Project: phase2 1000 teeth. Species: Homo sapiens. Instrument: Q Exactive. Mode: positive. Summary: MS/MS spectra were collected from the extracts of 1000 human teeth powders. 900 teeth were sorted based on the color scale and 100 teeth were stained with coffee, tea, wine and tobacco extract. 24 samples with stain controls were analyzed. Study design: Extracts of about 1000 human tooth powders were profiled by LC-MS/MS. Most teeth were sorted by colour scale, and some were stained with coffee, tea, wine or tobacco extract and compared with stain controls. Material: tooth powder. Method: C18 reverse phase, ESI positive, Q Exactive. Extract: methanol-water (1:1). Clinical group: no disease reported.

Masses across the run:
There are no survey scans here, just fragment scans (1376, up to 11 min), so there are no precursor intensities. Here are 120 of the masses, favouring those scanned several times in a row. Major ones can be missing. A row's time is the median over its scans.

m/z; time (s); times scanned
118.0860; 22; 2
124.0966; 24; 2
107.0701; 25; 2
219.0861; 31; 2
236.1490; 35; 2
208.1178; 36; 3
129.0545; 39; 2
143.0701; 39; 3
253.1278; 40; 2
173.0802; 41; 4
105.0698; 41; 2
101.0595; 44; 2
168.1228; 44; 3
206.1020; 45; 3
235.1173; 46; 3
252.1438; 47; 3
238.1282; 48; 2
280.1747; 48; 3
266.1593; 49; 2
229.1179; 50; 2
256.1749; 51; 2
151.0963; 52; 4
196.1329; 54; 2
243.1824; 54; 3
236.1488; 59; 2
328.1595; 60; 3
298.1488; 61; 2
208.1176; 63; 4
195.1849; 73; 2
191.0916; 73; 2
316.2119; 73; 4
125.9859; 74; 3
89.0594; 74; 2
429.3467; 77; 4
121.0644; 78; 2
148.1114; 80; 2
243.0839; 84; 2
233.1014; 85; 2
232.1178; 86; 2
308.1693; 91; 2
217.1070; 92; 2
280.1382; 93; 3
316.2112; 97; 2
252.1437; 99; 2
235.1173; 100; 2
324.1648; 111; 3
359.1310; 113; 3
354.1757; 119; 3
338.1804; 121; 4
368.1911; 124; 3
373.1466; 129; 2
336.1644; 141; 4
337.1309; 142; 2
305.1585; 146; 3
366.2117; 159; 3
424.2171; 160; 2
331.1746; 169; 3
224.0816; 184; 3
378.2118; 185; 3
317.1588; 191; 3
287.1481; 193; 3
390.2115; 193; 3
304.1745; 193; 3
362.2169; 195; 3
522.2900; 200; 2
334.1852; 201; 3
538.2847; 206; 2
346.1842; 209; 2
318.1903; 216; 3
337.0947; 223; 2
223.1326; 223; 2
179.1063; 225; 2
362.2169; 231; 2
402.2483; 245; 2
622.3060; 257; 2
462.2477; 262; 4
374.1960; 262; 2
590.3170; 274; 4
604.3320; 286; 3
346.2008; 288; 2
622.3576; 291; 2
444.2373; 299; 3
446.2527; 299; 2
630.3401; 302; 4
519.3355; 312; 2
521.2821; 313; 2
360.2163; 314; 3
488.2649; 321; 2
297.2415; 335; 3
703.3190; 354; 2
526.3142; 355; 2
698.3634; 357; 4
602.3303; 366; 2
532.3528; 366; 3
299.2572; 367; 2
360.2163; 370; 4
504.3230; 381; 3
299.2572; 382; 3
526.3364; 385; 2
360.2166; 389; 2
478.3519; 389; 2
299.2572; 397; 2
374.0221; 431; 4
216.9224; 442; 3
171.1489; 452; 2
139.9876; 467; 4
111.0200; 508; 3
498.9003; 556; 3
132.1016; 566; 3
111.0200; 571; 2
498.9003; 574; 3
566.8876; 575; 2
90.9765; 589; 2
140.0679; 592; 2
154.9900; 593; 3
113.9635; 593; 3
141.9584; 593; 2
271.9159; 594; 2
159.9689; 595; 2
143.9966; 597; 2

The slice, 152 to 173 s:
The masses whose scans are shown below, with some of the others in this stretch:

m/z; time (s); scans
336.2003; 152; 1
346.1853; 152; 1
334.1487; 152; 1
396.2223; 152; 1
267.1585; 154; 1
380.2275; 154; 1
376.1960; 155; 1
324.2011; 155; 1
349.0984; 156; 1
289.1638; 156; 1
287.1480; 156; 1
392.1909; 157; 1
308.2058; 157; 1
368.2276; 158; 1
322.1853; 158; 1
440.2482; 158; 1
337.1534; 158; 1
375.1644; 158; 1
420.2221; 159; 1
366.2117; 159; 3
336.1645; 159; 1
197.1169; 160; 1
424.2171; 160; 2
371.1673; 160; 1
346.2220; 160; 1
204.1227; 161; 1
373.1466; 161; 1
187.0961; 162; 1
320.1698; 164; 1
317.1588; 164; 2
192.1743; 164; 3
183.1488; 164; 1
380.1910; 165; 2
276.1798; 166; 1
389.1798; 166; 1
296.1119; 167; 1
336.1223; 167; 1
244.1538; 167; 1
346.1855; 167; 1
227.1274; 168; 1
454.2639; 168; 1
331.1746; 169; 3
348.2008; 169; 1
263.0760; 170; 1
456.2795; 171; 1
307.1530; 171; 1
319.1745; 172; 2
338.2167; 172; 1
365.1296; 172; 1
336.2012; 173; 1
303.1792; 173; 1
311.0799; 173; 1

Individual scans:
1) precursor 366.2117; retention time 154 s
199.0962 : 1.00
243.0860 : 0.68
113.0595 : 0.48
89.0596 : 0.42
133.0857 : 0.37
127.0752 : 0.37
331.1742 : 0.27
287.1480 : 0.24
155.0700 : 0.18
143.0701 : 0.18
Ion C16H32NO8+, likely [M+NH4]+ of C16H28O8; structure open. This scan alone may not settle the call. Confidence 0.78.
Assigned peaks:
  89.0596: C4H9O2+
  113.0595: C6H9O2+
  127.0752: C7H11O2+
  133.0857: C6H13O3+
  143.0701: C7H11O3+
  155.0700: C8H11O3+
  199.0962: C10H15O4+
  287.1480: C14H23O6+
  331.1742: C16H27O7+ loss of H2O + NH3

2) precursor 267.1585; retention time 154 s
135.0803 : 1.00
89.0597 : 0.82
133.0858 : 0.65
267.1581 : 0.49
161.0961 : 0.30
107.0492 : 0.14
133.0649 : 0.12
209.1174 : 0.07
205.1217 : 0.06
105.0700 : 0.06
Composition C15H23O4+; not identified further. Confidence 1.00.
Assigned peaks:
  105.0700: C8H9+
  107.0492: C7H7O+
  133.0649: C9H9O+
  135.0803: C9H11O+
  161.0961: C11H13O+
  205.1217: C13H17O2+ loss of C2H6O2
  209.1174: C12H17O3+ loss of C3H6O
  267.1581: C15H23O4+ (precursor)

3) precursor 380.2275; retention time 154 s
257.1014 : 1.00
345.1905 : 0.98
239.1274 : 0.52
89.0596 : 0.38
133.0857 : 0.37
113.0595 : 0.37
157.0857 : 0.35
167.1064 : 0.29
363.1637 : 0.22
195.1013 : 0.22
Ion C17H34NO8+, likely [M+NH4]+ of C17H30O8; structure open. Confidence 0.88. Likely class: Fatty Acyls. This scan alone may not settle the call.
Assigned peaks:
  89.0596: C4H9O2+
  113.0595: C6H9O2+
  133.0857: C6H13O3+
  157.0857: C8H13O3+
  167.1064: C10H15O2+
  195.1013: C11H15O3+
  345.1905: C17H29O7+ loss of H2O + NH3
Candidates for C17H30O8 [M+NH4]+, with the chance of each:
  CC(CCCCCC1CCC(=O)O1)OC1OC(CO)C(O)C(O)C1O (in silico), p=0.05
  CCC(CCCC1CC1CC(=O)O)OC1OC(CO)C(O)C(O)C1O, p=0.03
  other, p=0.92

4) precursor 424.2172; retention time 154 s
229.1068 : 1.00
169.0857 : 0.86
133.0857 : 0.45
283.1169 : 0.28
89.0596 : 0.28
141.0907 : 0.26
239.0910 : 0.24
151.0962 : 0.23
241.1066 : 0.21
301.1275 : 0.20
Ion C18H34NO10+, likely [M+NH4]+ of C18H30O10; structure open. Confidence 0.97.
Assigned peaks:
  89.0596: C4H9O2+
  133.0857: C6H13O3+
  141.0907: C8H13O2+
  151.0962: C6H15O4+
  169.0857: C9H13O3+
  229.1068: C11H17O5+

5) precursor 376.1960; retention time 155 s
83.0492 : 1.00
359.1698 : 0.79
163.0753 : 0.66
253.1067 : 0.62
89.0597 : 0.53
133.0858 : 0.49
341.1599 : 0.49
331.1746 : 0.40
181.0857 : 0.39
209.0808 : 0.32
Ion formula probably C17H30NO8+. This spectrum alone may not be enough to confirm it. Confidence 0.55.
Assigned peaks:
  83.0492: C5H7O+
  89.0597: C4H9O2+
  133.0858: C6H13O3+
  163.0753: C10H11O2+
  181.0857: C10H13O3+
  331.1746: C16H27O7+ loss of CH3NO
  341.1599: C17H25O7+ loss of H2O + NH3
  359.1698: C17H27O8+ loss of NH3

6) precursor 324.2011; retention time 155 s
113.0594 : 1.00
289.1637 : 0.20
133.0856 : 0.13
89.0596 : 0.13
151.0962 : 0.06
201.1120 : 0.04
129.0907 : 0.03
Ion formula probably C14H30NO7+. Another ion of the same compound would help confirm this. Confidence 0.66.
Assigned peaks:
  89.0596: C4H9O2+
  113.0594: C6H9O2+
  133.0856: C6H13O3+
  151.0962: C6H15O4+
  289.1637: C14H25O6+ loss of H2O + NH3

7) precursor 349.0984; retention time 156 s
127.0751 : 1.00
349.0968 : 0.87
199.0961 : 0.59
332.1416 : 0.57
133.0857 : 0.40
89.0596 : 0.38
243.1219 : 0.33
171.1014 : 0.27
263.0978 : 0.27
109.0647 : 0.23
Losses from the precursor: C3H2O3 to 263.0978. Fragments with one fitting formula: 133.0857 C6H13O3+, 127.0751 C7H11O2+, 109.0647 C7H9O+, 89.0596 C4H9O2+. Formula: undetermined. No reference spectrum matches.

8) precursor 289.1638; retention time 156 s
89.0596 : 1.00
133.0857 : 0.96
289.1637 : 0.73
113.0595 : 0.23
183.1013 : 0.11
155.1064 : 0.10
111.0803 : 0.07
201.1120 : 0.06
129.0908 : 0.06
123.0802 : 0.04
Ion formula probably C14H25O6+. This scan alone may not settle the call. Confidence 0.83.
Assigned peaks:
  89.0596: C4H9O2+
  111.0803: C7H11O+
  113.0595: C6H9O2+
  123.0802: C8H11O+
  129.0908: C7H13O2+
  133.0857: C6H13O3+
  155.1064: C9H15O2+
  183.1013: C10H15O3+
  201.1120: C10H17O4+ loss of C4H8O2
  289.1637: C14H25O6+ (precursor)
Candidates for C14H24O6 [M+H]+, with the chance of each:
  O=C(OCC1CCC(O)C(O)C1)C1CCC(O)C(O)C1, p=0.09
  CCC(C)(C)C(O)OC(C)(C)C(=O)OC1CCOC1=O, p=0.03
  other, p=0.88

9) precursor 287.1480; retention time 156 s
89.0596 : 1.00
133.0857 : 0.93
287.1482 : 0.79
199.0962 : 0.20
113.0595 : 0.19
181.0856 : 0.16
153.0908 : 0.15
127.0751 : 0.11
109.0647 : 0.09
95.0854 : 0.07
Ion formula probably C14H23O6+. This scan alone may not settle the call. Confidence 0.72.
Assigned peaks:
  89.0596: C4H9O2+
  95.0854: C7H11+
  109.0647: C7H9O+
  113.0595: C6H9O2+
  127.0751: C7H11O2+
  133.0857: C6H13O3+
  153.0908: C9H13O2+
  181.0856: C10H13O3+
  199.0962: C10H15O4+ loss of C4H8O2
  287.1482: C14H23O6+ (precursor)

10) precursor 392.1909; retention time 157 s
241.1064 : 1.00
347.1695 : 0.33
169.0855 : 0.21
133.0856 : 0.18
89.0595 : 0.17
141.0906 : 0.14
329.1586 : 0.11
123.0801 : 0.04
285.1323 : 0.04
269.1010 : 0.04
Ion formula probably C17H30NO9+. Another ion of the same compound would help confirm this. Confidence 0.71.
Assigned peaks:
  89.0595: C4H9O2+
  123.0801: C8H11O+
  133.0856: C6H13O3+
  141.0906: C8H13O2+
  169.0855: C9H13O3+
  241.1064: C12H17O5+
  329.1586: C16H25O7+ loss of CH5NO2
  347.1695: C16H27O8+ loss of CH3NO

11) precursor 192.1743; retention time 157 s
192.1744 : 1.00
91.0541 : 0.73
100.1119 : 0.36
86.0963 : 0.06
Tentatively Benzyl-triethylammonium, CC[N+](CC)(CC)Cc1ccccc1 or a related isomer (C13H22N, [M]+). Confidence 0.68. Likely class: Benzene and substituted derivatives.
Assigned peaks:
  86.0963: C5H12N+
  91.0541: C7H7+
  100.1119: C6H14N+ loss of C7H8
  192.1744: C13H22N+ (precursor)
Candidates for C13H22N [M]+, with the chance of each:
  Benzyl-triethylammonium, CC[N+](CC)(CC)Cc1ccccc1, p=0.47
  other, p=0.53

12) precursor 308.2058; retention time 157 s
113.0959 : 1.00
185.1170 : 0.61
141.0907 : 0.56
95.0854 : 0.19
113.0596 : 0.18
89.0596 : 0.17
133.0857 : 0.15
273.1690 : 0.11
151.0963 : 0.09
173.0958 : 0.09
Ion formula probably C14H30NO6+. Confidence 0.51.
Assigned peaks:
  89.0596: C4H9O2+
  95.0854: C7H11+
  113.0596: C6H9O2+
  113.0959: C7H13O+
  133.0857: C6H13O3+
  141.0907: C8H13O2+
  151.0963: C6H15O4+
  273.1690: C14H25O5+ loss of H2O + NH3

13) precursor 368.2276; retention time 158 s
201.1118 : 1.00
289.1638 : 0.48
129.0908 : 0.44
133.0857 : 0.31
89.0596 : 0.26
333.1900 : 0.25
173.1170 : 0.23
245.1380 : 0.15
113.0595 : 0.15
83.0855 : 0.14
Ion C16H34NO8+, likely [M+NH4]+ of C16H30O8; structure open. Confidence 0.94.
Assigned peaks:
  83.0855: C6H11+
  89.0596: C4H9O2+
  113.0595: C6H9O2+
  129.0908: C7H13O2+
  133.0857: C6H13O3+
  173.1170: C9H17O3+
  201.1118: C10H17O4+
  289.1638: C14H25O6+
  333.1900: C16H29O7+ loss of H2O + NH3
Candidates for C16H30O8 [M+NH4]+, with the chance of each:
  O=C(O)CCCCCCC(=O)OCCOCCOCCOCCO, p=0.48
  O=C(CCCCCCC(=O)OCCOCCO)OCCOCCO (in silico), p=0.05
  other, p=0.47

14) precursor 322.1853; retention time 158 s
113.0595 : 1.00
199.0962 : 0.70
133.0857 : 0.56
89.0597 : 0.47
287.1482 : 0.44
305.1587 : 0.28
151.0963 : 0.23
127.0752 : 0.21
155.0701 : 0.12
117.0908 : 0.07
Ion C14H28NO7+, likely [M+NH4]+ of C14H24O7; structure open. Confidence 0.81.
Assigned peaks:
  89.0597: C4H9O2+
  113.0595: C6H9O2+
  117.0908: C6H13O2+
  127.0752: C7H11O2+
  133.0857: C6H13O3+
  151.0963: C6H15O4+
  155.0701: C8H11O3+
  287.1482: C14H23O6+ loss of H2O + NH3
  305.1587: C14H25O7+ loss of NH3

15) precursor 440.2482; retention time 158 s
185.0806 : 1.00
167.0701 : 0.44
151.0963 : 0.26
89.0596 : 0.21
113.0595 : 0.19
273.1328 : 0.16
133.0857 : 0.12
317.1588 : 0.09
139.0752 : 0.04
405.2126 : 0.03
Ion C19H38NO10+, likely [M+NH4]+ of C19H34O10; structure open. Confidence 0.97.
Assigned peaks:
  89.0596: C4H9O2+
  113.0595: C6H9O2+
  133.0857: C6H13O3+
  139.0752: C8H11O2+
  151.0963: C6H15O4+
  167.0701: C9H11O3+
  185.0806: C9H13O4+

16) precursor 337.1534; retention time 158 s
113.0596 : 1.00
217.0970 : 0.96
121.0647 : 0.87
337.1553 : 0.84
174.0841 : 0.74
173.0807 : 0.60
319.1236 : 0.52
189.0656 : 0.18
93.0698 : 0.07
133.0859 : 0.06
Ion C20H21N2O3+, likely [M+H]+ of C20H20N2O3; structure open. Confidence 0.83.
Assigned peaks:
  93.0698: C7H9+
  113.0596: C6H9O2+
  121.0647: C8H9O+
  189.0656: C10H9N2O2+
  217.0970: C12H13N2O2+
  337.1553: C20H21N2O3+ (precursor)

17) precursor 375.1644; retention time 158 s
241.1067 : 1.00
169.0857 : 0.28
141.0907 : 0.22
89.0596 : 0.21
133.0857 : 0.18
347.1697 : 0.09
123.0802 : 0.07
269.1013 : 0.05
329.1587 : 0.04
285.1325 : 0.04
Ion formula probably C17H27O9+. Confidence 0.83.
Assigned peaks:
  89.0596: C4H9O2+
  123.0802: C8H11O+
  133.0857: C6H13O3+
  141.0907: C8H13O2+
  169.0857: C9H13O3+
  241.1067: C12H17O5+
  269.1013: C13H17O6+
  285.1325: C14H21O6+ loss of C3H6O3
  329.1587: C16H25O7+ loss of CH2O2
  347.1697: C16H27O8+ loss of CO

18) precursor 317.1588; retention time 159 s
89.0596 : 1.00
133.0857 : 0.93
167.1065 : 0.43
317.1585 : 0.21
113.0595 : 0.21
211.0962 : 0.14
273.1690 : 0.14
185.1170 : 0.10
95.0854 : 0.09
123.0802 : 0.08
Ion formula probably C15H25O7+. Confidence 0.79.
Assigned peaks:
  89.0596: C4H9O2+
  95.0854: C7H11+
  113.0595: C6H9O2+
  123.0802: C8H11O+
  133.0857: C6H13O3+
  167.1065: C10H15O2+
  185.1170: C10H17O3+
  211.0962: C11H15O4+
  273.1690: C14H25O5+ loss of CO2
  317.1585: C15H25O7+ (precursor)

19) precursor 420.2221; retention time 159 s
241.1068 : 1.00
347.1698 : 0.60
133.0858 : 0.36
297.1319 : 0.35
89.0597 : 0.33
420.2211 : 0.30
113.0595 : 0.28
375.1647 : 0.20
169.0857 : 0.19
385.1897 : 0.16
Losses from the precursor: C2H7N to 375.1647. Fragments with one fitting formula: 133.0858 C6H13O3+, 113.0595 C6H9O2+, 89.0597 C4H9O2+. Formula: undetermined. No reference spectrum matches.

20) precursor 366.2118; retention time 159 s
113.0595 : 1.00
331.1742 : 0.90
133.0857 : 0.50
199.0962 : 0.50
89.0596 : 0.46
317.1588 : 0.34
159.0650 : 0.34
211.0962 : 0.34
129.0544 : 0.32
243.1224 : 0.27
Ion C16H32NO8+, likely [M+NH4]+ of C16H28O8; structure open. Confidence 0.96.
Assigned peaks:
  89.0596: C4H9O2+
  113.0595: C6H9O2+
  129.0544: C6H9O3+
  133.0857: C6H13O3+
  159.0650: C7H11O4+
  199.0962: C10H15O4+
  317.1588: C15H25O7+
  331.1742: C16H27O7+ loss of H2O + NH3

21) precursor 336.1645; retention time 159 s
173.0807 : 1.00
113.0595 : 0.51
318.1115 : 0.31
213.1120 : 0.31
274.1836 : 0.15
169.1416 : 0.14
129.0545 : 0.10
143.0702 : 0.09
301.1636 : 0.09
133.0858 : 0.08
Ion C14H26NO8+, likely [M+NH4]+ of C14H22O8; structure open. This scan alone may not settle the call. Confidence 0.91.
Assigned peaks:
  113.0595: C6H9O2+
  129.0545: C6H9O3+
  133.0858: C6H13O3+
  143.0702: C7H11O3+
  173.0807: C8H13O4+
  213.1120: C11H17O4+
Candidates for C14H22O8 [M+NH4]+, with the chance of each:
  CC(=O)CC(=O)OCCOCCOCCOC(=O)CC(C)=O, p=0.23
  other, p=0.77

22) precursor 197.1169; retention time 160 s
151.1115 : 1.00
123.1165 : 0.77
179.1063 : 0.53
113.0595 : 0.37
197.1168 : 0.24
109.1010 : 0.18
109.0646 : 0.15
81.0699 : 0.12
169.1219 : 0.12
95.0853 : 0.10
Ion C11H17O3+, likely [M+H]+ of C11H16O3; structure open. Confidence 0.73.
Assigned peaks:
  81.0699: C6H9+
  95.0853: C7H11+
  109.0646: C7H9O+ loss of C4H8O2
  109.1010: C8H13+ loss of C3H4O3
  113.0595: C6H9O2+ loss of C5H8O
  123.1165: C9H15+ loss of C2H2O3
  151.1115: C10H15O+ loss of CH2O2
  169.1219: C10H17O2+ loss of CO
  179.1063: C11H15O2+ loss of H2O
  197.1168: C11H17O3+ (precursor)

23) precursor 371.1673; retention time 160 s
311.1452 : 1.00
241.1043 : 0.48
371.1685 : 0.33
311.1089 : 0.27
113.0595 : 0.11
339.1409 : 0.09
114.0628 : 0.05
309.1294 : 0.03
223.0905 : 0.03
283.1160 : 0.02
Appears at about the same time as scan 1, and together they fit one molecule, C16H28O8, as [M+NH4]+ there and [M+Na]+ here. So this ion is probably C16H28NaO8+.
Assigned peaks:
  113.0595: C6H9O2+
  241.1043: C10H18NaO5+
  311.1089: C13H20NaO7+ loss of C3H8O
  311.1452: C14H24NaO6+ loss of C2H4O2
  339.1409: C15H24NaO7+ loss of CH4O
  371.1685: C16H28NaO8+ (precursor)

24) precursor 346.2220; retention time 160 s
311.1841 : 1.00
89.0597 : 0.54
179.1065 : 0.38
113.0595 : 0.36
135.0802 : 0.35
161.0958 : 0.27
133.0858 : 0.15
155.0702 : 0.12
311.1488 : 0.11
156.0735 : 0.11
Ion C17H32NO6+, likely [M+NH4]+ of C17H28O6; structure open. Confidence 0.84.
Assigned peaks:
  89.0597: C4H9O2+
  113.0595: C6H9O2+
  133.0858: C6H13O3+
  135.0802: C9H11O+
  155.0702: C8H11O3+
  161.0958: C11H13O+
  179.1065: C11H15O2+
  311.1841: C17H27O5+ loss of H2O + NH3

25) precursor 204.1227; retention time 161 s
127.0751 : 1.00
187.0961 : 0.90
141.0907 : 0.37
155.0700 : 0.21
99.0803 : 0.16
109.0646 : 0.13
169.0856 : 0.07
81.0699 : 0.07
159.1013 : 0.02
Composition C9H18NO4+; not identified further. Confidence 1.00.
Assigned peaks:
  81.0699: C6H9+
  99.0803: C6H11O+
  109.0646: C7H9O+
  127.0751: C7H11O2+ loss of C2H7NO2
  141.0907: C8H13O2+ loss of CH5NO2
  155.0700: C8H11O3+
  169.0856: C9H13O3+ loss of H2O + NH3
  187.0961: C9H15O4+ loss of NH3

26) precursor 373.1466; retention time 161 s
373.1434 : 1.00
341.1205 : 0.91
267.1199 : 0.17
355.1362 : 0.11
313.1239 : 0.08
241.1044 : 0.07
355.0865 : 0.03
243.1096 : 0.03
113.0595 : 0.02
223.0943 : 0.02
Losses from the precursor: H2O to 355.1362, CH4O to 341.1205. Formula candidates: C15H26NaO9+ 0.75. Top candidate: [M+Na]+ of C15H26O9. Assuming C15H26NaO9+: fragments: 355.1362 C15H24NaO8+, 341.1205 C14H22NaO8+, 313.1239 C13H22NaO7+, 267.1199 C12H20NaO5+, 241.1044 C10H18NaO5+. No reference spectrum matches.

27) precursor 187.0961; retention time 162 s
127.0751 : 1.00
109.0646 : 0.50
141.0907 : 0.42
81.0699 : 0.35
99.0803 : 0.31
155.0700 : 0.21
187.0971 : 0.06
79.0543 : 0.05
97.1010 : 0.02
Composition C9H15O4+; not identified further. Confidence 1.00.
Assigned peaks:
  79.0543: C6H7+
  81.0699: C6H9+
  99.0803: C6H11O+ loss of C3H4O3
  109.0646: C7H9O+ loss of C2H6O3
  127.0751: C7H11O2+ loss of C2H4O2
  141.0907: C8H13O2+ loss of CH2O2
  155.0700: C8H11O3+ loss of CH4O
  187.0971: C9H15O4+ (precursor)

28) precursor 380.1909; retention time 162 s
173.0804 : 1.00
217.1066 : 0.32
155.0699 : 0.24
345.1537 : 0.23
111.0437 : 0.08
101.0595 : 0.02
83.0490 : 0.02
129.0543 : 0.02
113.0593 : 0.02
[M+NH4]+ of C16H26O9, probably O=C(O)CCCCC(=O)OCCOCCOC(=O)CCCCC(=O)O. Confidence 0.79.
Assigned peaks:
  111.0437: C6H7O2+
  155.0699: C8H11O3+
  173.0804: C8H13O4+
  217.1066: C10H17O5+
  345.1537: C16H25O8+ loss of H2O + NH3
Candidates for C16H26O9 [M+NH4]+, with the chance of each:
  O=C(O)CCCCC(=O)OCCOCCOC(=O)CCCCC(=O)O, p=0.79
  other, p=0.21

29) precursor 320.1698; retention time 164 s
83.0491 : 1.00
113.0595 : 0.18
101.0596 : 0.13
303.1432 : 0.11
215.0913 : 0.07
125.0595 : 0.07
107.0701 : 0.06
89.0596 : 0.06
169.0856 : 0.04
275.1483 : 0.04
Ion C14H26NO7+, likely [M+NH4]+ of C14H22O7; structure open. Confidence 0.95.
Assigned peaks:
  83.0491: C5H7O+
  89.0596: C4H9O2+
  101.0596: C5H9O2+
  107.0701: C4H11O3+
  113.0595: C6H9O2+
  125.0595: C7H9O2+
  169.0856: C9H13O3+
  215.0913: C10H15O5+
  303.1432: C14H23O7+ loss of NH3

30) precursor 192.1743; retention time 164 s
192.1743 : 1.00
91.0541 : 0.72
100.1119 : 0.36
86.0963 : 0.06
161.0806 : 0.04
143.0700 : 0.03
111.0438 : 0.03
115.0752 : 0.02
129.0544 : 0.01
Tentatively Benzyl-triethylammonium, CC[N+](CC)(CC)Cc1ccccc1 or a related isomer (C13H22N, [M]+). Confidence 0.68.
Assigned peaks:
  86.0963: C5H12N+
  91.0541: C7H7+
  100.1119: C6H14N+ loss of C7H8
  192.1743: C13H22N+ (precursor)
Candidates for C13H22N [M]+, with the chance of each:
  Benzyl-triethylammonium, CC[N+](CC)(CC)Cc1ccccc1, p=0.47
  other, p=0.53

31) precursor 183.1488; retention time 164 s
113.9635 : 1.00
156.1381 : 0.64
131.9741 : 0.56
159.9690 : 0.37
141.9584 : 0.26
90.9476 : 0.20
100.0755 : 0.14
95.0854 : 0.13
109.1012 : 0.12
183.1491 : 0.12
Composition C10H19N2O+; not identified further. This scan alone may not settle the call. Some main peaks are unassigned, so the spectrum may be mixed.

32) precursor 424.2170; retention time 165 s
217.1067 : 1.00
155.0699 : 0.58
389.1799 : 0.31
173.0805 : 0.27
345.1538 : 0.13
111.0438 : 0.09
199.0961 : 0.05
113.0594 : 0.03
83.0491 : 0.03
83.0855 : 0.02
Ion C18H34NO10+, likely [M+NH4]+ of C18H30O10; structure open. Confidence 0.94. Likely class: Carboxylic acids and derivatives.
Assigned peaks:
  111.0438: C6H7O2+
  155.0699: C8H11O3+
  173.0805: C8H13O4+
  199.0961: C10H15O4+
  217.1067: C10H17O5+
  345.1538: C16H25O8+
  389.1799: C18H29O9+ loss of H2O + NH3
Candidates for C18H30O10 [M+NH4]+, with the chance of each:
  O=C(CCCCC(=O)OCCOC(=O)CCCCC(=O)OCCO)OCCO, p=0.47
  O=C(O)CCCCC(=O)OCCOCCOCCOC(=O)CCCCC(=O)O, p=0.06
  other, p=0.47

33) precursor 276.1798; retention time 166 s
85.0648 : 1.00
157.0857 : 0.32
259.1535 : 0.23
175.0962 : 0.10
Ion C13H26NO5+, likely [M+NH4]+ of C13H22O5; structure open. Confidence 0.99.
Assigned peaks:
  85.0648: C5H9O+
  157.0857: C8H13O3+
  175.0962: C8H15O4+
  259.1535: C13H23O5+ loss of NH3

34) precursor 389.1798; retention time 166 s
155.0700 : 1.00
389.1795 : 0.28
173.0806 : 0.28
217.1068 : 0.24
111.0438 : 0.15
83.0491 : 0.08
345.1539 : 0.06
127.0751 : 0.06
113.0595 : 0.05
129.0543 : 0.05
Tentatively 1,4,7,14,17-pentaoxacyclotricosane-8,13,18,23-tetrone, O=C1CCCCC(=O)OCCOC(=O)CCCCC(=O)OCCOCCO1 (C18H28O9, [M+H]+). Confidence 0.64.
Assigned peaks:
  83.0491: C5H7O+
  111.0438: C6H7O2+
  113.0595: C6H9O2+
  127.0751: C7H11O2+
  129.0543: C6H9O3+
  155.0700: C8H11O3+
  173.0806: C8H13O4+
  217.1068: C10H17O5+
  345.1539: C16H25O8+ loss of C2H4O
  389.1795: C18H29O9+ (precursor)
Candidates for C18H28O9 [M+H]+, with the chance of each:
  1,4,7,14,17-pentaoxacyclotricosane-8,13,18,23-tetrone, O=C1CCCCC(=O)OCCOC(=O)CCCCC(=O)OCCOCCO1, p=0.64
  other, p=0.36

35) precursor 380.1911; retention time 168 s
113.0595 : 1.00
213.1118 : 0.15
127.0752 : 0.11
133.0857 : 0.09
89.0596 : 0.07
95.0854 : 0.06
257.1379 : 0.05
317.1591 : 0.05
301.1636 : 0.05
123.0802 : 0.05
Ion formula probably C16H30NO9+. Confidence 0.65.
Assigned peaks:
  89.0596: C4H9O2+
  95.0854: C7H11+
  113.0595: C6H9O2+
  123.0802: C8H11O+
  127.0752: C7H11O2+
  133.0857: C6H13O3+
  213.1118: C11H17O4+
  257.1379: C13H21O5+
  301.1636: C15H25O6+ loss of CH5NO3
  317.1591: C15H25O7+ loss of CH5NO2

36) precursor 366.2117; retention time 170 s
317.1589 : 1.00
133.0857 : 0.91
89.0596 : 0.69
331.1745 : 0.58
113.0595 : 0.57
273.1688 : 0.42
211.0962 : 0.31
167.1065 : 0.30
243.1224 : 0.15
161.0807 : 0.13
Ion C16H32NO8+, likely [M+NH4]+ of C16H28O8; structure open. Confidence 0.97.
Assigned peaks:
  89.0596: C4H9O2+
  113.0595: C6H9O2+
  133.0857: C6H13O3+
  161.0807: C7H13O4+
  167.1065: C10H15O2+
  273.1688: C14H25O5+ loss of C2H7NO3
  317.1589: C15H25O7+
  331.1745: C16H27O7+ loss of H2O + NH3

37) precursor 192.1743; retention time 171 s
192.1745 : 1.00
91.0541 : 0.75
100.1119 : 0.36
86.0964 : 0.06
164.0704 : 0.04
Composition C13H22N+; not identified further. Confidence 1.00.
Assigned peaks:
  86.0964: C5H12N+
  91.0541: C7H7+
  100.1119: C6H14N+ loss of C7H8
  192.1745: C13H22N+ (precursor)

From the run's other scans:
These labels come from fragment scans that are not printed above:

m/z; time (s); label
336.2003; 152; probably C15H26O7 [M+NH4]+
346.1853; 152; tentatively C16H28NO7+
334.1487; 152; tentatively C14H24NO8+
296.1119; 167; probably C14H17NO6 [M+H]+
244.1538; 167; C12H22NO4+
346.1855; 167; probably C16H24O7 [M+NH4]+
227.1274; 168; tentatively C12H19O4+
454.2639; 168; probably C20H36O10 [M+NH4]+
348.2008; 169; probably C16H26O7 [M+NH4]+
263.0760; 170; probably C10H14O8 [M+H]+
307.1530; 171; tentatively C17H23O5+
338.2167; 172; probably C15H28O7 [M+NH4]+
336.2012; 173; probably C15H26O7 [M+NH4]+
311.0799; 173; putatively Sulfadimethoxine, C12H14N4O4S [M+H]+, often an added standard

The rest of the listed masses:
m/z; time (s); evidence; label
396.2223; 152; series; probably an ethoxylated polymer, one of a series with steps of C2H4O
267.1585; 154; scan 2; C15H23O4+
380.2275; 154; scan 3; probably C17H30O8 [M+NH4]+
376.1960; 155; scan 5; tentatively C17H30NO8+
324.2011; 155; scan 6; tentatively C14H30NO7+
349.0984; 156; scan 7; unlabelled
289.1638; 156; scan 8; tentatively C14H25O6+
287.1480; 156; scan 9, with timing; probably [M+H-H2O]+ of the molecule that gives 322.1853 (C14H24O7)
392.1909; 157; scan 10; tentatively C17H30NO9+
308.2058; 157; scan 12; tentatively C14H30NO6+
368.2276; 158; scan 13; probably C16H30O8 [M+NH4]+
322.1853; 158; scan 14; probably C14H24O7 [M+NH4]+
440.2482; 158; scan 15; probably C19H34O10 [M+NH4]+, in a PEG-type series, so probably a contaminant
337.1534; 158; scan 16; probably C20H20N2O3 [M+H]+
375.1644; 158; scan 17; tentatively C17H27O9+
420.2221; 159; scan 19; unlabelled
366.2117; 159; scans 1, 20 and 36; probably C16H28O8 [M+NH4]+
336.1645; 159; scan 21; probably C14H22O8 [M+NH4]+
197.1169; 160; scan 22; probably C11H16O3 [M+H]+
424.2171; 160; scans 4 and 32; probably C18H30O10 [M+NH4]+
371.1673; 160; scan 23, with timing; probably [M+Na]+ of the molecule that gives 366.2117 (C16H28O8)
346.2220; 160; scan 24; probably C17H28O6 [M+NH4]+
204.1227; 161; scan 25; C9H18NO4+
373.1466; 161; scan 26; unlabelled
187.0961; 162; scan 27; C9H15O4+
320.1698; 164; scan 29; probably C14H22O7 [M+NH4]+
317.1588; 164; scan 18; tentatively C15H25O7+
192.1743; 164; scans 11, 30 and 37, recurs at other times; tentatively Benzyl-triethylammonium or an isomer, C13H22N [M]+, usually a lab contaminant (perhaps background, or a peak's tail)
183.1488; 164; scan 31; probably C10H19N2O+ (the spectrum may be mixed)
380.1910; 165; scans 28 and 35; likely O=C(O)CCCCC(=O)OCCOCCOC(=O)CCCCC(=O)O, C16H26O9 [M+NH4]+, usually a lab contaminant
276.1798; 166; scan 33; probably C13H22O5 [M+NH4]+
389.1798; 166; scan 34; tentatively 1,4,7,14,17-pentaoxacyclotricosane-8,13,18,23-tetrone, C18H28O9 [M+H]+, usually a lab contaminant
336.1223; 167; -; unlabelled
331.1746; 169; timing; probably [M+H]+ of the molecule that gives 348.2008 (C16H26O7)
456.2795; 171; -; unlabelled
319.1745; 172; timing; probably [M+H]+ of the molecule that gives 336.2012 (C15H26O7)
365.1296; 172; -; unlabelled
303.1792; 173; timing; probably [M+H-H2O]+ of the molecule that gives 338.2167 (C15H28O7)

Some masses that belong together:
- At 158 s, 2 masses probably come from one molecule, C14H24O7: 322.1853 [M+NH4]+ and 287.1480 [M+H-H2O]+.
- At 159 s, 2 masses probably come from one molecule, C16H28O8: 366.2117 [M+NH4]+ and 371.1673 [M+Na]+.
- At 169 s, 2 masses probably come from one molecule, C16H26O7: 348.2008 [M+NH4]+ and 331.1746 [M+H]+.
- At 172 s, 2 masses probably come from one molecule, C15H28O7: 338.2167 [M+NH4]+ and 303.1792 [M+H-H2O]+.
- At 173 s, 2 masses probably come from one molecule, C15H26O7: 336.2012 [M+NH4]+ and 319.1745 [M+H]+.